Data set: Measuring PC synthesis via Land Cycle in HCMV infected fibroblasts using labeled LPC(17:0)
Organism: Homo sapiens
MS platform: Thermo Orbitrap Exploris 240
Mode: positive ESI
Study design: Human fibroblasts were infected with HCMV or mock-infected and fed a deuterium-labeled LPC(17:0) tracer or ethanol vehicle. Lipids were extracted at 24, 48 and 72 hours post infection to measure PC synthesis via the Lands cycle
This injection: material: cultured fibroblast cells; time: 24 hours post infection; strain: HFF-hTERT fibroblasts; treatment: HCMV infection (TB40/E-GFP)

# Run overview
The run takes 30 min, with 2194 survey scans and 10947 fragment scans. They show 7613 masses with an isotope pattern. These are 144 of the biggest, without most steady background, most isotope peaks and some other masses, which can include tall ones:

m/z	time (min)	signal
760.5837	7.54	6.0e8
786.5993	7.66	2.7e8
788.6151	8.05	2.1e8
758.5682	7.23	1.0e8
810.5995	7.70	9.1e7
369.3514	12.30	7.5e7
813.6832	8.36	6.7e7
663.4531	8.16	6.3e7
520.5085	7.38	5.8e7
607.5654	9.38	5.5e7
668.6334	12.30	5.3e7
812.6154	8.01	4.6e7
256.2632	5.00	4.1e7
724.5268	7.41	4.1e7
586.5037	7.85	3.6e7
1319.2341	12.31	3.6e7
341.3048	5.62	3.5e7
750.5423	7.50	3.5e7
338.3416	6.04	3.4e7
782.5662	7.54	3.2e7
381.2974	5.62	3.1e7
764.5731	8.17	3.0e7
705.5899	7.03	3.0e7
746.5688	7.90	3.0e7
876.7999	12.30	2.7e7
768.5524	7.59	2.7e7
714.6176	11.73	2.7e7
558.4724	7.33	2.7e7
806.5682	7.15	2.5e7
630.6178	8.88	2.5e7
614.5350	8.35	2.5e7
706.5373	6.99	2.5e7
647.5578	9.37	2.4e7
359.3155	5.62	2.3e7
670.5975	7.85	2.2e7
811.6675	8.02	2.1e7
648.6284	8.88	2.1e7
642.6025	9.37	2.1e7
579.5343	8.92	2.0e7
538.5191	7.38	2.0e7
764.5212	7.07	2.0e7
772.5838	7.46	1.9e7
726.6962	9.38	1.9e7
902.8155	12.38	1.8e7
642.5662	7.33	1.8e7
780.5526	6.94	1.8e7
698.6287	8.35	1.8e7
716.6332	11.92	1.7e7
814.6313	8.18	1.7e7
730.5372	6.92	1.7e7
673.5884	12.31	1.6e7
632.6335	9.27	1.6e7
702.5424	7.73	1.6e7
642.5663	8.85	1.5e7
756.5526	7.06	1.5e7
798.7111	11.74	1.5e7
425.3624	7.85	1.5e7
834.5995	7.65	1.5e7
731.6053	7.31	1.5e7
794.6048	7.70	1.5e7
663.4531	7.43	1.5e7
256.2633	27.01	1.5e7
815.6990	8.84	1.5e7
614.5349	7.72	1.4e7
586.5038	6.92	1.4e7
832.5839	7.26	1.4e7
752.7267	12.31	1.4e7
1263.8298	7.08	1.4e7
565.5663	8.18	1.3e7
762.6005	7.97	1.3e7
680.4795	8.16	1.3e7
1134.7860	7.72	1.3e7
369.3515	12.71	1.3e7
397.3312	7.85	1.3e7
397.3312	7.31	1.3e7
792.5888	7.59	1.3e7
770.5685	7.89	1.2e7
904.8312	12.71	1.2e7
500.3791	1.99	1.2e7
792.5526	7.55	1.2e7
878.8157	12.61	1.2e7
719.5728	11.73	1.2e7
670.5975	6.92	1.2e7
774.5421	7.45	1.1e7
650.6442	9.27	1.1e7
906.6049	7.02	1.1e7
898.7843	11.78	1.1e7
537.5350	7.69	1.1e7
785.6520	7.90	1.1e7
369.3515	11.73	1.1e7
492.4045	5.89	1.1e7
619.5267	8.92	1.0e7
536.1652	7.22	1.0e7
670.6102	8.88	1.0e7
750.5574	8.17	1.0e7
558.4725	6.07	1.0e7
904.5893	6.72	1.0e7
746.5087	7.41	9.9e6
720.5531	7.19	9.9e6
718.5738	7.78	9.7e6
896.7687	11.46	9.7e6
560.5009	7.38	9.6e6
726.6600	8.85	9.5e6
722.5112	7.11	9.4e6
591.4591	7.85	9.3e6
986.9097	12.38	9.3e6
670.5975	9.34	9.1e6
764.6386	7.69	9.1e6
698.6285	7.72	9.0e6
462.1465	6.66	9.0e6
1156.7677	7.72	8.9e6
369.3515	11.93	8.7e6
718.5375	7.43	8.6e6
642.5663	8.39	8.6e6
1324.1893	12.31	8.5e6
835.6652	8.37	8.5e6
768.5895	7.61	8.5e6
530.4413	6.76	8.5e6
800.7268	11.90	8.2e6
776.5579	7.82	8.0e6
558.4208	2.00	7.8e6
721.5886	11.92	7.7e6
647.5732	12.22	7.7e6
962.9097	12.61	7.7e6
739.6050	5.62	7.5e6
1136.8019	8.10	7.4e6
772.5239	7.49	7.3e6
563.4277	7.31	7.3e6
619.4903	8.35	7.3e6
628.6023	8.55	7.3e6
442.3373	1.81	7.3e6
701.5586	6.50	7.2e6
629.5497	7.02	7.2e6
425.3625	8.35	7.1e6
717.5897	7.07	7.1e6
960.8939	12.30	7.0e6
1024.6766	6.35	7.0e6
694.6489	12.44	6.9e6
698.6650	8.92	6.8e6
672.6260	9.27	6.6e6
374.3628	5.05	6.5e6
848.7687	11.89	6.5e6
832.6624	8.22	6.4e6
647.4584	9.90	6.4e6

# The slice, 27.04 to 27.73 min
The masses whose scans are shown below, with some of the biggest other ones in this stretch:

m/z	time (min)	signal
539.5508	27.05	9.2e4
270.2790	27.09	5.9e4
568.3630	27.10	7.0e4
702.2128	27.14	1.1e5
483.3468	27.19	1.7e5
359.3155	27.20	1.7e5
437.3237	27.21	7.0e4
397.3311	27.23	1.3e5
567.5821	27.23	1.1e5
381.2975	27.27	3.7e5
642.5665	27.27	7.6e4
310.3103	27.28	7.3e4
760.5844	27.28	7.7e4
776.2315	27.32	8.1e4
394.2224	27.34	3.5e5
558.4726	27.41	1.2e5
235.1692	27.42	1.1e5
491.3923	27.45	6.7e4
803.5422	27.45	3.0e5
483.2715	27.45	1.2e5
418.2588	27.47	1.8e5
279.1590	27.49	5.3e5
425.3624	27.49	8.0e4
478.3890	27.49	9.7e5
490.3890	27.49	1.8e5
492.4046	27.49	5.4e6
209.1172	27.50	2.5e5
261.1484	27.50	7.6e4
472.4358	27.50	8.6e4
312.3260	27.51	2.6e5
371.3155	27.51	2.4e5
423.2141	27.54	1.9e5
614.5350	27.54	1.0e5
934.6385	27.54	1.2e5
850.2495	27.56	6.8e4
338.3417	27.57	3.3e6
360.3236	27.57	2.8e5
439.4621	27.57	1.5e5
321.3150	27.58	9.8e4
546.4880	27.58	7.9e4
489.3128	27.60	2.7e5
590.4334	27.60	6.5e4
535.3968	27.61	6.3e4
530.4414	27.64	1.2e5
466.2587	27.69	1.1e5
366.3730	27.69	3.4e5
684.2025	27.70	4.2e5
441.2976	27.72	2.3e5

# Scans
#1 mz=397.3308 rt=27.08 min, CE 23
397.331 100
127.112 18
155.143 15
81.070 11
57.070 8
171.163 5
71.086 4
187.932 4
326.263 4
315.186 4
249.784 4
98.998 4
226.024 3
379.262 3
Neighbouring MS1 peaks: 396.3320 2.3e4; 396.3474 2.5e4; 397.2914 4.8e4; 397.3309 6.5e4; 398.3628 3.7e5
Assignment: Ion formula probably C24H45O4+.

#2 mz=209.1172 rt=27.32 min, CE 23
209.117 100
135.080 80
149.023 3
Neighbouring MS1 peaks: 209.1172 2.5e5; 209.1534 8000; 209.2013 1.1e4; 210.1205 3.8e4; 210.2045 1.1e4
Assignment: Ion formula C12H17O3+; adduct and structure open.
Chance of each structure for C12H16O3 [M+H]+:
- 14% ethyl 2-(4-methoxyphenyl)propanoate, CCOC(=O)C(C)c1ccc(OC)cc1
- 3% ethyl 2-(4-methylphenoxy)propanoate, CCOC(=O)C(C)Oc1ccc(C)cc1
- 83% other

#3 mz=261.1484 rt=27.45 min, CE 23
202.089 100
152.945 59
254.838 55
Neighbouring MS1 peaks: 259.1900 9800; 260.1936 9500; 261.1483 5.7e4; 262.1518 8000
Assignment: Ion formula probably C16H21O3+. This ion alone may not settle the call.

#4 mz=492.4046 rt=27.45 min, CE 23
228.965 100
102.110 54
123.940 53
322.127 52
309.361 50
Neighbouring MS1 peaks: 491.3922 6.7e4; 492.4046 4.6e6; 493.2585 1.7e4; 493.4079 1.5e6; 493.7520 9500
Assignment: Ion formula probably C30H54NO4+. A better scan would help confirm this. Much of the strong signal is not assigned to this ion.

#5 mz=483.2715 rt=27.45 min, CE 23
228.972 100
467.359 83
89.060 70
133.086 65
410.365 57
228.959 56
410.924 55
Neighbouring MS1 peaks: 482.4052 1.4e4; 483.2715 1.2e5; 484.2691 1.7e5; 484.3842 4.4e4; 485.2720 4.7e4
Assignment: Ion formula probably C27H40NaO6+. This ion alone may not settle the call. Much of the strong signal is not assigned to this ion.

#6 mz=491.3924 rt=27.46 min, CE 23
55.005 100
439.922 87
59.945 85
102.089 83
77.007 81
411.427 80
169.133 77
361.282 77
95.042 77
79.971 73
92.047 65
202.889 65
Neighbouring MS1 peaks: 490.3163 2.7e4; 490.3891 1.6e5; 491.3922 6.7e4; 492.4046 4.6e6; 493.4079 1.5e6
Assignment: Ion formula probably C30H52NO4+. What was isolated is the M+1 isotope of that ion.

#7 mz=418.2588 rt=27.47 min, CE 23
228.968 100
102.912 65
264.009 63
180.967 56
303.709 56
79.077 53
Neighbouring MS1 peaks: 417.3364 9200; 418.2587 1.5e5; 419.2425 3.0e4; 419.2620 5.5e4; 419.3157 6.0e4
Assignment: Ion formula probably C24H36NO5+. A better scan would help confirm this. Much of the strong signal is not assigned to this ion.

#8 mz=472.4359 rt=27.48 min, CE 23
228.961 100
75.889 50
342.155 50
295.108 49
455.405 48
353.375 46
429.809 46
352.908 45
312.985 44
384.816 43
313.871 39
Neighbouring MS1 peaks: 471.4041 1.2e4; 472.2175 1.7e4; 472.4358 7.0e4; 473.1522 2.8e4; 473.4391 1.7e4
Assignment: Ion formula probably C28H58NO4+. A better scan would help confirm this.

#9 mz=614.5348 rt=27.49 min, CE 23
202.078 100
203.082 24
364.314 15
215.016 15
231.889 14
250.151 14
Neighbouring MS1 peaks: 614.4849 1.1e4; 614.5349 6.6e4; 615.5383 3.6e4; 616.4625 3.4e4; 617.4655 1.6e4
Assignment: Ion formula probably C36H72NO6+. A better scan would help confirm this.

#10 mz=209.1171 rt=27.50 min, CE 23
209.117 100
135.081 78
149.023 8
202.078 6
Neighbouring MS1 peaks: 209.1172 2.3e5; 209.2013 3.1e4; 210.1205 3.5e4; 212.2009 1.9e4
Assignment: Ion C12H17O3+, likely [M+H]+ of C12H16O3; structure open.

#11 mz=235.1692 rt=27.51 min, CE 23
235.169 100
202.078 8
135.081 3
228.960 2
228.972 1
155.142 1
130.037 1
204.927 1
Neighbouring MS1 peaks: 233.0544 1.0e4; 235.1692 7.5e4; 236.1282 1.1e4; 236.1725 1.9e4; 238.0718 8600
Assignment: Assigned ions: 155.142 C10H19O+, 135.081 C9H11O+. Ion formula probably C15H23O2+.

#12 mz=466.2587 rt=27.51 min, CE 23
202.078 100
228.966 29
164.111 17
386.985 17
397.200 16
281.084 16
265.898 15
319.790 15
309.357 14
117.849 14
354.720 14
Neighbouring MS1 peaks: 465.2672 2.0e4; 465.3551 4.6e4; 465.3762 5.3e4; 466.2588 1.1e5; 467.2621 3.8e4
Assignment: Candidate ion formulas, none certain: C28H36NO5+ 0.14.

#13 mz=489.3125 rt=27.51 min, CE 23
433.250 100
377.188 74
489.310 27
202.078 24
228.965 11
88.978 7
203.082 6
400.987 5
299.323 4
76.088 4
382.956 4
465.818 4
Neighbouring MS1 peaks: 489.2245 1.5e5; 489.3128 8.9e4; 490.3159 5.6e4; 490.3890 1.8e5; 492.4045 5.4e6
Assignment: Ion formula probably C29H46O4P+. A better scan would help confirm this. The spectrum may be mixed.

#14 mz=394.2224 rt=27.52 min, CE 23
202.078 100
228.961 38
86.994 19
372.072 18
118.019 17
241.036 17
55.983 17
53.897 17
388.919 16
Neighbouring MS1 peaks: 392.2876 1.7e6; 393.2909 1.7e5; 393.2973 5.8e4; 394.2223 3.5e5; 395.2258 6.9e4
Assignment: Ion formula probably C21H32NO6+. A better scan would help confirm this.

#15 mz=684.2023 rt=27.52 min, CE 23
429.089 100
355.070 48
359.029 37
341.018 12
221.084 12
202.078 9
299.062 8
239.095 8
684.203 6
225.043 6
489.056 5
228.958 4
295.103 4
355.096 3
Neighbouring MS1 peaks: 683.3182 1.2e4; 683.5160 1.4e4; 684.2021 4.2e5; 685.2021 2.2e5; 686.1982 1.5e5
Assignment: Likely siloxane background ion.

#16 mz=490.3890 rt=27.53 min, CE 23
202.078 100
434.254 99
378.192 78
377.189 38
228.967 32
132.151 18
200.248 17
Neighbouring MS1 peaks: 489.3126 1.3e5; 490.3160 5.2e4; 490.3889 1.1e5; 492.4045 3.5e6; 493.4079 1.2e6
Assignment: Ion formula probably C30H52NO4+. A better scan would help confirm this.

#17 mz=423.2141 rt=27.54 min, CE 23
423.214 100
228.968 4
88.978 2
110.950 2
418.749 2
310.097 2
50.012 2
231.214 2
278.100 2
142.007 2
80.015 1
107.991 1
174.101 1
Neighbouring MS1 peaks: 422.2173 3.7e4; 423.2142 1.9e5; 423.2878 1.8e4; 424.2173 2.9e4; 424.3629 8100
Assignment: Ion formula probably C24H32NaO5+. This ion alone may not settle the call.

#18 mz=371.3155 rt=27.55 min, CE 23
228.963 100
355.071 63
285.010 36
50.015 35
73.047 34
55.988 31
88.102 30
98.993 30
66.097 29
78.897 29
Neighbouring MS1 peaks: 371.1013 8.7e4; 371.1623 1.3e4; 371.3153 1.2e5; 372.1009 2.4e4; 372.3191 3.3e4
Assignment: Likely siloxane background ion. A better scan would help confirm this.

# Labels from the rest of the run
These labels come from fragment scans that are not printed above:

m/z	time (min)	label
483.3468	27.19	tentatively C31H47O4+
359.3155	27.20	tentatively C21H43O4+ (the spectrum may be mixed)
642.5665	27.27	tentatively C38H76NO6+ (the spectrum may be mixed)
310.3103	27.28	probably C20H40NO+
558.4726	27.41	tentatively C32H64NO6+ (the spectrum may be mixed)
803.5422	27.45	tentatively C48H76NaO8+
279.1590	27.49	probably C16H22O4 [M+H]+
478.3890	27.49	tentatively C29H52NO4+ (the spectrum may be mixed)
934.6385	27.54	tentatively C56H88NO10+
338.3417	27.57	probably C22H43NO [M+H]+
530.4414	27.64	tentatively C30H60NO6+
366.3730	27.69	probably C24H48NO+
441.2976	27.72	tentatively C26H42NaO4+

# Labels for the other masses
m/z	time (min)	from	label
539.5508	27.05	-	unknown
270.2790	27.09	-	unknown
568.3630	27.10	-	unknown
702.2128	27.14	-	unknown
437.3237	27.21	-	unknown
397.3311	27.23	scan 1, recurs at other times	tentatively C24H45O4+ (perhaps background, or a peak's tail)
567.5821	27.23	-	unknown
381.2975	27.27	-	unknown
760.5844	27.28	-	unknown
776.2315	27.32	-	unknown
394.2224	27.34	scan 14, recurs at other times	tentatively C21H32NO6+ (perhaps background, or a peak's tail)
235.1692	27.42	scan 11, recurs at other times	tentatively C15H23O2+ (perhaps background, or a peak's tail)
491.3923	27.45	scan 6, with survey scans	probably an isotope peak of 490.3890
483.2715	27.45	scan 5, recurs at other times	tentatively C27H40NaO6+ (the spectrum may be mixed) (perhaps background, or a peak's tail)
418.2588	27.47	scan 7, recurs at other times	tentatively C24H36NO5+ (the spectrum may be mixed) (perhaps background, or a peak's tail)
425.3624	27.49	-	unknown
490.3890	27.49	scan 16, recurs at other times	tentatively C30H52NO4+ (perhaps background, or a peak's tail)
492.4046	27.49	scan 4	tentatively C30H54NO4+ (the spectrum may be mixed)
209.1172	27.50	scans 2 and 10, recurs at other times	probably C12H16O3 [M+H]+ (perhaps background, or a peak's tail)
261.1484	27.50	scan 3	tentatively C16H21O3+
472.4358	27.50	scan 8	tentatively C28H58NO4+
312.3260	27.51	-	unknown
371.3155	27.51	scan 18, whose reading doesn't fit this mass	unknown
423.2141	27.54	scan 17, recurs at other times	tentatively C24H32NaO5+ (perhaps background, or a peak's tail)
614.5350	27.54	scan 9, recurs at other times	tentatively C36H72NO6+ (perhaps background, or a peak's tail)
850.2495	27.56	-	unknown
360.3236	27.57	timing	probably [M+Na]+ of the molecule that gives 338.3417 (C22H43NO)
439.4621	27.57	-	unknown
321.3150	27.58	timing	probably [M+H-NH3]+ of the molecule that gives 338.3417 (C22H43NO)
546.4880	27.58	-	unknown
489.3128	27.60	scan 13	tentatively C29H46O4P+ (the spectrum may be mixed)
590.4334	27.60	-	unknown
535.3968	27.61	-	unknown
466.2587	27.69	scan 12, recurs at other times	unknown (perhaps background, or a peak's tail)
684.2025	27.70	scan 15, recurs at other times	probably a siloxane background ion (perhaps background, or a peak's tail)

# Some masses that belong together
- At 27.57 min, 3 masses probably come from one molecule, C22H43NO: 338.3417 [M+H]+, 360.3236 [M+Na]+ and 321.3150 [M+H-NH3]+.